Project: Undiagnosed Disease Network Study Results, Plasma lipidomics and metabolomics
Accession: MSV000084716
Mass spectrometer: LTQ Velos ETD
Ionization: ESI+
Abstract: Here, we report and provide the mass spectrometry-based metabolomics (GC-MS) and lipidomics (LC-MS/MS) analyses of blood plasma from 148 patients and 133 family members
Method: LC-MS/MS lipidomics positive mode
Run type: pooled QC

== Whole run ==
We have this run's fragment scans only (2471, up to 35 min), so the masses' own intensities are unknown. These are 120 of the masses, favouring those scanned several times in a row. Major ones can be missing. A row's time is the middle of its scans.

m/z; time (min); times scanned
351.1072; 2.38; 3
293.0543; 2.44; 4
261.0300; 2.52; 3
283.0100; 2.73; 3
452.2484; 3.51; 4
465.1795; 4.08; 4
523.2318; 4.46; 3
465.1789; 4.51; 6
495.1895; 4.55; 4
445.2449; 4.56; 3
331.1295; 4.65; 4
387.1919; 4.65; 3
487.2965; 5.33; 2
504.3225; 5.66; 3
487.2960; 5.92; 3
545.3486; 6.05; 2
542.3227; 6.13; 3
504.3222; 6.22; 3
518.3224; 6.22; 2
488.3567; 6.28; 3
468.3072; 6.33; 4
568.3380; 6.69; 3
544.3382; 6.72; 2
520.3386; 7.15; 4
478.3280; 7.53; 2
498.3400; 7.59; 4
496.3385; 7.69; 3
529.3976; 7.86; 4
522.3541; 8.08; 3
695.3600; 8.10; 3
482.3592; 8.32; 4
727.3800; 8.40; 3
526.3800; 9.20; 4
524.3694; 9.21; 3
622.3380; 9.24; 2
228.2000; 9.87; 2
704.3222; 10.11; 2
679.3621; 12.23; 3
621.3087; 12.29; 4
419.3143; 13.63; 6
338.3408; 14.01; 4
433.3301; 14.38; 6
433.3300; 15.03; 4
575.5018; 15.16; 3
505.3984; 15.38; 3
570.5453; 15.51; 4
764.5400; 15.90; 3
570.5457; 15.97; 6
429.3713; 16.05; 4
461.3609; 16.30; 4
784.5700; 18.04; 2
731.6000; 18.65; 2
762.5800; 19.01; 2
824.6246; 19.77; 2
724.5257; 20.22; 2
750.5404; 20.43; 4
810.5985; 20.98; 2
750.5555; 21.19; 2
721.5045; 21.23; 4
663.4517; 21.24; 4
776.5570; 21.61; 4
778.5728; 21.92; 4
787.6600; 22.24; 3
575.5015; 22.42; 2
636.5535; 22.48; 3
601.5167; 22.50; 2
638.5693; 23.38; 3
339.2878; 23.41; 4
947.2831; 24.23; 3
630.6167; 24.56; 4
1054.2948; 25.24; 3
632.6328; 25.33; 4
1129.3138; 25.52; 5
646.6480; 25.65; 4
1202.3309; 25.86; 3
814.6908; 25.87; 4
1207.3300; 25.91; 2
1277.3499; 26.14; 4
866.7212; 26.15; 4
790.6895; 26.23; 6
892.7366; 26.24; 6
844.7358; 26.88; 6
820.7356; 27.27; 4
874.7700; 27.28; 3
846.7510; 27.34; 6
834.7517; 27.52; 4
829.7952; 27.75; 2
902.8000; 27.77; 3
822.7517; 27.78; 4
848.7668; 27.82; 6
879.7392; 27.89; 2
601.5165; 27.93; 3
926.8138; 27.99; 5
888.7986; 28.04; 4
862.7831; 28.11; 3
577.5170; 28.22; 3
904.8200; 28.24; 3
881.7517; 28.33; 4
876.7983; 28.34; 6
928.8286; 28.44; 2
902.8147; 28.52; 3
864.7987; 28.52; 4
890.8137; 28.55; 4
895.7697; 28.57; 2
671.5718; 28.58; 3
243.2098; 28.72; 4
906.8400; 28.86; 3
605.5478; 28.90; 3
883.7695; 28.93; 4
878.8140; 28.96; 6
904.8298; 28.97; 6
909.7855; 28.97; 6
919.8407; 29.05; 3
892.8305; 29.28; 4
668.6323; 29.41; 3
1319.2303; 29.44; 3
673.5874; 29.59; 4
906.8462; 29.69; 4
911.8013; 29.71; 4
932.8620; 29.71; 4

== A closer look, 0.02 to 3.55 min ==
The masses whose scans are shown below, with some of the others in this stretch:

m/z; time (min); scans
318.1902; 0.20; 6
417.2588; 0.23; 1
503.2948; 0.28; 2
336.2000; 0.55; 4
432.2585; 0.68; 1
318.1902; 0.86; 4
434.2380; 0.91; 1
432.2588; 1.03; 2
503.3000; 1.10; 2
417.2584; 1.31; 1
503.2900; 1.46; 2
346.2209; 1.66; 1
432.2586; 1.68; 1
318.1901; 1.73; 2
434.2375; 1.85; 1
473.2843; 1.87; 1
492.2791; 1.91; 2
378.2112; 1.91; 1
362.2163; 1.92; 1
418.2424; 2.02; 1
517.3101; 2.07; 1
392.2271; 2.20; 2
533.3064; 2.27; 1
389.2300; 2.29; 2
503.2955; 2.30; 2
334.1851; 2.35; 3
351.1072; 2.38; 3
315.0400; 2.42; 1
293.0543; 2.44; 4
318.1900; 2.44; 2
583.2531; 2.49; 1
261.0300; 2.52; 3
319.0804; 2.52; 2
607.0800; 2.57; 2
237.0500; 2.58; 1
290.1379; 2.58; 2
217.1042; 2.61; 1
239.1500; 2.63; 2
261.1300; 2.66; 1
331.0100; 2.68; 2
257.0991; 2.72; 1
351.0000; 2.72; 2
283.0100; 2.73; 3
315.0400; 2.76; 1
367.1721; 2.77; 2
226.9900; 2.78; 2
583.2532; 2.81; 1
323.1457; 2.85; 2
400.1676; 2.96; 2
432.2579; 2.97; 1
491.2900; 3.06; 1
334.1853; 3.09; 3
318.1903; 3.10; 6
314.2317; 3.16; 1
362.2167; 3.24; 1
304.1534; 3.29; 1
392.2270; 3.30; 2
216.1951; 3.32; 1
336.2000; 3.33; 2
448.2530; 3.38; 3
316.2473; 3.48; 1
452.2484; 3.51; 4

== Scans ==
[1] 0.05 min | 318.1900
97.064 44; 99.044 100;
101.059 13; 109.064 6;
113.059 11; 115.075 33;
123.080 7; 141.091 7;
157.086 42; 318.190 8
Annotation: The ion is C15H28NO6+.
Annotated peaks: 318.190: precursor; 157.086: C8H13O3+ (C7H15NO3 lost); 141.091: C8H13O2+ (C7H15NO4 lost); 123.080: C8H11O+ (C7H17NO5 lost); 115.075: C6H11O2+; 113.059: C6H9O2+; 109.064: C7H9O+; 101.059: C5H9O2+; 99.044: C5H7O2+; 97.064: C6H9O+

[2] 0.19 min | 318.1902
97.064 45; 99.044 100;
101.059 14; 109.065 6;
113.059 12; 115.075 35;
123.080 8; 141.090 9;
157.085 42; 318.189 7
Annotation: Ion C15H28NO6+, likely [M+NH4]+ of C15H24O6; structure open.
Annotated peaks: 318.189: precursor; 157.085: C8H13O3+ (C7H15NO3 lost); 141.090: C8H13O2+ (C7H15NO4 lost); 123.080: C8H11O+ (C7H17NO5 lost); 115.075: C6H11O2+; 113.059: C6H9O2+; 109.065: C7H9O+; 101.059: C5H9O2+; 99.044: C5H7O2+; 97.064: C6H9O+

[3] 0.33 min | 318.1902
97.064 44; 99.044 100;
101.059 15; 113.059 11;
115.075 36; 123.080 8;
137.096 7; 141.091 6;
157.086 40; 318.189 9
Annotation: The ion is C15H28NO6+.
Annotated peaks: 318.189: precursor; 157.086: C8H13O3+ (C7H15NO3 lost); 141.091: C8H13O2+ (C7H15NO4 lost); 137.096: C9H13O+ (C6H15NO5 lost); 123.080: C8H11O+ (C7H17NO5 lost); 115.075: C6H11O2+; 113.059: C6H9O2+; 101.059: C5H9O2+; 99.044: C5H7O2+; 97.064: C6H9O+

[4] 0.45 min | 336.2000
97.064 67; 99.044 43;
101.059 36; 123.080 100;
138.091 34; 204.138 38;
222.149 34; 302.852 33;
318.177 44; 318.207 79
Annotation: The ion is C15H30NO7+. This ion alone may not settle the call.
Annotated peaks: 222.149: C13H20NO2+; 204.138: C13H18NO+; 138.091: C8H12NO+; 123.080: C8H11O+; 101.059: C5H9O2+; 99.044: C5H7O2+; 97.064: C6H9O+

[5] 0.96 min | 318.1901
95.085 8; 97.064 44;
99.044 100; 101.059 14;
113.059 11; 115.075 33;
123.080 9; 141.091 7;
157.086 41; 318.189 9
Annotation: The ion is C15H28NO6+.
Annotated peaks: 318.189: precursor; 157.086: C8H13O3+ (C7H15NO3 lost); 141.091: C8H13O2+ (C7H15NO4 lost); 123.080: C8H11O+ (C7H17NO5 lost); 115.075: C6H11O2+; 113.059: C6H9O2+; 101.059: C5H9O2+; 99.044: C5H7O2+; 97.064: C6H9O+; 95.085: C7H11+

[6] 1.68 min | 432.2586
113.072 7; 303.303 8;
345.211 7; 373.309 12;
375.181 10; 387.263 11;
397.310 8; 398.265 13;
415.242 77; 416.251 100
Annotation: Best ion formula, uncertain: C21H38NO8+. A better scan would help confirm this. Much of the strong signal is not assigned to this ion.

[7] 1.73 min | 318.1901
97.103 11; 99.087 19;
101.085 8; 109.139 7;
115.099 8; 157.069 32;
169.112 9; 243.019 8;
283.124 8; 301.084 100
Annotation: The ion is C15H28NO6+. A better scan would help confirm this. Much of the strong signal is not assigned to this ion.

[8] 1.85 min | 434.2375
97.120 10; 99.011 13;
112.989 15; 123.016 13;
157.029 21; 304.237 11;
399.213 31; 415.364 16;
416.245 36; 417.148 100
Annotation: Best ion formula, uncertain: C20H36NO9+. A better scan would help confirm this. Much of the strong signal is not assigned to this ion.

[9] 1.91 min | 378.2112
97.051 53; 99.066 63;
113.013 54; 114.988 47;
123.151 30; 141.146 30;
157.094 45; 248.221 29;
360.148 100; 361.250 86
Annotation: Low-mass fragments fit 99.066 C3H7N4+, 97.051 C3H5N4+. Formula: undetermined. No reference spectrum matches.

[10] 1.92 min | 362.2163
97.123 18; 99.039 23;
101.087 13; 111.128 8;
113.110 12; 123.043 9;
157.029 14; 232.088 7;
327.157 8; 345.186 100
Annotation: The ion is C17H32NO7+. A better scan would help confirm this.

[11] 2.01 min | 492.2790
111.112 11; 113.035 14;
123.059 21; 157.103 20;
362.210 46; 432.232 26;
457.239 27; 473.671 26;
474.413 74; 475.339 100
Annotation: The ion is C23H42NO10+. A better scan would help confirm this.

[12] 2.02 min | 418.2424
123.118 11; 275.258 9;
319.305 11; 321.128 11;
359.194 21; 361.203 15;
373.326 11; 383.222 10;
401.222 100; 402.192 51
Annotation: Best ion formula, uncertain: C20H36NO8+. A better scan would help confirm this. Much of the strong signal is not assigned to this ion.

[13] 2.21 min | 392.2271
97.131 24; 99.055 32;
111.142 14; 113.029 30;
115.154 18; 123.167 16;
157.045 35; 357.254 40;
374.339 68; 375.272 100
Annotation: Best ion formula, uncertain: C18H34NO8+. A better scan would help confirm this. Much of the strong signal is not assigned to this ion.

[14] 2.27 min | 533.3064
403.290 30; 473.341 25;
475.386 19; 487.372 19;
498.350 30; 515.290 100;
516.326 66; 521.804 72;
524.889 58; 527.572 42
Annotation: Best ion formula, uncertain: C28H46NaO8+. A better scan would help confirm this. Much of the strong signal is not assigned to this ion.

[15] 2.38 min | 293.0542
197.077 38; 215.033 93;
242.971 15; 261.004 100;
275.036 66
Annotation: Reads as inorganic or metal-containing ion. A better scan would help confirm this.

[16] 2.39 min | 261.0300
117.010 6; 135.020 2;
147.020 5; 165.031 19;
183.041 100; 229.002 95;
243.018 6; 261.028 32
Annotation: Reads as metal adduct ion.

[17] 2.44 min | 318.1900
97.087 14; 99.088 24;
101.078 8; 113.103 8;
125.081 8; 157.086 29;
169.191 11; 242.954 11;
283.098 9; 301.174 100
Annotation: The ion is C15H28NO6+. A better scan would help confirm this. Much of the strong signal is not assigned to this ion.

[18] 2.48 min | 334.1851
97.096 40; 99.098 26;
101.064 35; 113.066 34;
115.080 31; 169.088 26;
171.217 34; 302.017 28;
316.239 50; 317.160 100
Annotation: The ion is C15H28NO7+. A better scan would help confirm this.

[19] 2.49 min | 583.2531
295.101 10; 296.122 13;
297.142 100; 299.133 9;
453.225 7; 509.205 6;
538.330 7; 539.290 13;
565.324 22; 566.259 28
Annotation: Best ion formula, uncertain: C33H35N4O6+. A better scan would help confirm this.

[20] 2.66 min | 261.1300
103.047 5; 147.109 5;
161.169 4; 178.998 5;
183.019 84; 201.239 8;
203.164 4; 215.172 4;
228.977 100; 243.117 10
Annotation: The ion is C10H22NaO6+. This ion alone may not settle the call.

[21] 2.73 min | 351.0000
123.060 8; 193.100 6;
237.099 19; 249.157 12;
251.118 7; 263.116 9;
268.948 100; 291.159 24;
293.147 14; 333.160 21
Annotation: Likely salt cluster ion: C8H12O8Na5+. A better scan would help confirm this.

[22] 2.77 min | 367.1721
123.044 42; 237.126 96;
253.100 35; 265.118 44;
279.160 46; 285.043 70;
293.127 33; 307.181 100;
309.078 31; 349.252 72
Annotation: Best ion formula, uncertain: C17H28NaO7+. A better scan would help confirm this.

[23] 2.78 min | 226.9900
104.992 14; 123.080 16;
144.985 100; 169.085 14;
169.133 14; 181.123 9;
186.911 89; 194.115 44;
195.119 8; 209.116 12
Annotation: Reads as inorganic or metal-containing ion. A better scan would help confirm this.

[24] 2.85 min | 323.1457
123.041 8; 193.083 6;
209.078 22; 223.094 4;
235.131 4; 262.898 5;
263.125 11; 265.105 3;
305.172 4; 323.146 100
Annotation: Ion C15H24NaO6+, likely [M+Na]+ of C15H24O6; structure open.
Annotated peaks: 323.146: precursor; 265.105: C12H18NaO5+ (C3H6O lost); 263.125: C13H20NaO4+ (C2H4O2 lost); 235.131: C12H20NaO3+ (C3H4O3 lost); 223.094: C10H16NaO4+ (C5H8O2 lost); 209.078: C9H14NaO4+ (C6H10O2 lost); 193.083: C9H14NaO3+ (C6H10O3 lost); 123.041: C5H8NaO2+

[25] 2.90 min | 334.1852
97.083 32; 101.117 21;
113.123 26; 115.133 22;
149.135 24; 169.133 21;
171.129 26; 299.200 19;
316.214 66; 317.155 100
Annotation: The ion is C15H28NO7+. A better scan would help confirm this.

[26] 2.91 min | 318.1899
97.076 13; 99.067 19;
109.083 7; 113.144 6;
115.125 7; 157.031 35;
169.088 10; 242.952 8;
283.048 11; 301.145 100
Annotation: The ion is C15H28NO6+. A better scan would help confirm this. Much of the strong signal is not assigned to this ion.

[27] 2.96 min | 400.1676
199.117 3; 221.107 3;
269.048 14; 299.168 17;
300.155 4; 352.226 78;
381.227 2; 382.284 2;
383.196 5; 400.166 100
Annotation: The ion is C21H26N3O3S+. A better scan would help confirm this.

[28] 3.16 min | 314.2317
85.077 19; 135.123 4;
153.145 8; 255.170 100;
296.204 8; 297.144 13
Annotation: Best ion formula, uncertain: C17H32NO4+. A better scan would help confirm this.

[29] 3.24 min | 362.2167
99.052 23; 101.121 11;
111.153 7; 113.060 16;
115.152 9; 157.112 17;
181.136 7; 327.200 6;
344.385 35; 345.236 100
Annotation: The ion is C17H32NO7+. A better scan would help confirm this.

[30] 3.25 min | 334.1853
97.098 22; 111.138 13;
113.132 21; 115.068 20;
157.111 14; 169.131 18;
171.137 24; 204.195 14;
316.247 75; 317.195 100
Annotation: The ion is C15H28NO7+. A better scan would help confirm this. Much of the strong signal is not assigned to this ion.

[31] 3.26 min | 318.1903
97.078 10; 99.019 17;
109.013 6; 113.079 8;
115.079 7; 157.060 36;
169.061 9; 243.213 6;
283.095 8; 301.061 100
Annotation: The ion is C15H28NO6+. A better scan would help confirm this. Much of the strong signal is not assigned to this ion.

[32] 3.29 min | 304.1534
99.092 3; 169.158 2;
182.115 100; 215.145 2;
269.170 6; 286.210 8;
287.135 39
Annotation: The ion is C17H22NO4+. A better scan would help confirm this.

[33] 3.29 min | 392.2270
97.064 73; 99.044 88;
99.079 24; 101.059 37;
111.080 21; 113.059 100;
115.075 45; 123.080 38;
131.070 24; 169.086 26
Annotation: Best ion formula, uncertain: C18H34NO8+.
Annotated peaks: 169.086: C9H13O3+; 131.070: C6H11O3+; 123.080: C8H11O+; 115.075: C6H11O2+; 113.059: C6H9O2+; 111.080: C7H11O+; 101.059: C5H9O2+; 99.079: C6H11O+; 99.044: C5H7O2+; 97.064: C6H9O+

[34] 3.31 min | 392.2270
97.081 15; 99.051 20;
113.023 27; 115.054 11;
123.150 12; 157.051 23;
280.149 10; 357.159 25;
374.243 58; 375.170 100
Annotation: Low-mass fragments fit 115.054 C9H7+, 113.023 C5H5O3+. Formula: undetermined. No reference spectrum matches.

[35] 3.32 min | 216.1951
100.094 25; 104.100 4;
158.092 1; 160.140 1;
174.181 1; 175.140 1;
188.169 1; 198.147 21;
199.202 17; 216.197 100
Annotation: Best ion formula, uncertain: C12H26NO2+. A better scan would help confirm this.

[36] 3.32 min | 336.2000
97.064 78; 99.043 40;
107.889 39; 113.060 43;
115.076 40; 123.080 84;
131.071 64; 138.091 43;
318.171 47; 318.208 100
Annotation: Best ion formula, uncertain: C15H30NO7+. This ion alone may not settle the call.
Annotated peaks: 138.091: C8H12NO+; 131.071: C6H11O3+; 123.080: C8H11O+; 115.076: C6H11O2+; 113.060: C6H9O2+; 99.043: C5H7O2+; 97.064: C6H9O+

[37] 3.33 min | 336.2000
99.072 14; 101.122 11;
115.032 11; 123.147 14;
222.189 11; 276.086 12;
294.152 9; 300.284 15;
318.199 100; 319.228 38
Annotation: Best ion formula, uncertain: C15H30NO7+. A better scan would help confirm this.

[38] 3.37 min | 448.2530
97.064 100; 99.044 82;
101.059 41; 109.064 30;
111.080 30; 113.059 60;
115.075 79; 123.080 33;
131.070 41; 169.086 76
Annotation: Best ion formula, uncertain: C21H38NO9+.
Annotated peaks: 169.086: C9H13O3+; 131.070: C6H11O3+; 123.080: C8H11O+; 115.075: C6H11O2+; 113.059: C6H9O2+; 111.080: C7H11O+; 109.064: C7H9O+; 101.059: C5H9O2+; 99.044: C5H7O2+; 97.064: C6H9O+

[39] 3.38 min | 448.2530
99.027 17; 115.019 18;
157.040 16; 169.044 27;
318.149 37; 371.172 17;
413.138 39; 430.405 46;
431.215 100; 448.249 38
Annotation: Best ion formula, uncertain: C21H38NO9+. A better scan would help confirm this.

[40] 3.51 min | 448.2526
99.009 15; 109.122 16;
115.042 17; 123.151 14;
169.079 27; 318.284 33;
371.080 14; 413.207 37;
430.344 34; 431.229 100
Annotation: Best ion formula, uncertain: C21H38NO9+. A better scan would help confirm this.

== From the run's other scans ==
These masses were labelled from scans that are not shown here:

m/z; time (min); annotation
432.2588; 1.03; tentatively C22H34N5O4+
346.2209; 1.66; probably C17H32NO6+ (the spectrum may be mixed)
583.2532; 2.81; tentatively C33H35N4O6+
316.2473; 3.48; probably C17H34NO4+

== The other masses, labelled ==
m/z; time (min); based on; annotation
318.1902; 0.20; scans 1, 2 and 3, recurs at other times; probably C15H24O6 [M+NH4]+ (perhaps background, or a peak's tail)
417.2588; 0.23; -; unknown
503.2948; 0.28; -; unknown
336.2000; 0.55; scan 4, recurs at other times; probably C15H30NO7+ (perhaps background, or a peak's tail)
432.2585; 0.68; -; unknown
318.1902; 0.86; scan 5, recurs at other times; C15H28NO6+ (perhaps background, or a peak's tail)
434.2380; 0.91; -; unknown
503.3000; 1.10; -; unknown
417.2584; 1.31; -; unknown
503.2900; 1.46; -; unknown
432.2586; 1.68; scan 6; tentatively C21H38NO8+ (the spectrum may be mixed)
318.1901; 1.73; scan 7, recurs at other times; probably C15H28NO6+ (the spectrum may be mixed) (perhaps background, or a peak's tail)
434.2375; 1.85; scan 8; tentatively C20H36NO9+ (the spectrum may be mixed)
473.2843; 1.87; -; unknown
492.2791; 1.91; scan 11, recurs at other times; probably C23H42NO10+ (perhaps background, or a peak's tail)
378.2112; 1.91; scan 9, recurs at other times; unknown (perhaps background, or a peak's tail)
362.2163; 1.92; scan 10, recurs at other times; probably C17H32NO7+ (perhaps background, or a peak's tail)
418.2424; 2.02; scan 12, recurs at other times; tentatively C20H36NO8+ (the spectrum may be mixed) (perhaps background, or a peak's tail)
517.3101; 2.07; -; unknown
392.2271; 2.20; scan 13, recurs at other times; tentatively C18H34NO8+ (the spectrum may be mixed) (perhaps background, or a peak's tail)
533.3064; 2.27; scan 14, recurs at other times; tentatively C28H46NaO8+ (the spectrum may be mixed) (perhaps background, or a peak's tail)
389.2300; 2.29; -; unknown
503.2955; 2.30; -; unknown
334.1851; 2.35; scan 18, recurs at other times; probably C15H28NO7+ (perhaps background, or a peak's tail)
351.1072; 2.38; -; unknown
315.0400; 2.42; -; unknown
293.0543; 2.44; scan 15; probably an inorganic or metal-containing ion
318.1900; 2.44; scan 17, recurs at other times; probably C15H28NO6+ (the spectrum may be mixed) (perhaps background, or a peak's tail)
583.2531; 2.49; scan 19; tentatively C33H35N4O6+
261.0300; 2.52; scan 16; probably a metal adduct ion
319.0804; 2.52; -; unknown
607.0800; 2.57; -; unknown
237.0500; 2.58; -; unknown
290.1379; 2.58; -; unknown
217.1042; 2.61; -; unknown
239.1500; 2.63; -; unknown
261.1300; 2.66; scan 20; probably C10H22NaO6+
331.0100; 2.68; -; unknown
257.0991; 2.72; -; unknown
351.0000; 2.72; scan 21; probably a salt cluster ion
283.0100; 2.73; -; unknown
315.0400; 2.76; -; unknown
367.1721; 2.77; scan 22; tentatively C17H28NaO7+
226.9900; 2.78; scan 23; probably an inorganic or metal-containing ion
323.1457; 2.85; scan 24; probably C15H24O6 [M+Na]+
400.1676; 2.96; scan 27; probably C21H26N3O3S+
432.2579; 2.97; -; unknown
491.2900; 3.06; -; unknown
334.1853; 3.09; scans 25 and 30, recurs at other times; probably C15H28NO7+ (perhaps background, or a peak's tail)
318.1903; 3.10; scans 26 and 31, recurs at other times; probably C15H28NO6+ (the spectrum may be mixed) (perhaps background, or a peak's tail)
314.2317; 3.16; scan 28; tentatively C17H32NO4+
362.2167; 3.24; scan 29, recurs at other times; probably C17H32NO7+ (perhaps background, or a peak's tail)
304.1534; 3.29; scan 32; probably C17H22NO4+
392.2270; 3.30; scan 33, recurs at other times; tentatively C18H34NO8+ (perhaps background, or a peak's tail)
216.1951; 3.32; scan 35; tentatively C12H26NO2+
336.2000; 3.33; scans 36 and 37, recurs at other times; tentatively C15H30NO7+ (perhaps background, or a peak's tail)
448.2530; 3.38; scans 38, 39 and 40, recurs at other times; tentatively C21H38NO9+ (perhaps background, or a peak's tail)
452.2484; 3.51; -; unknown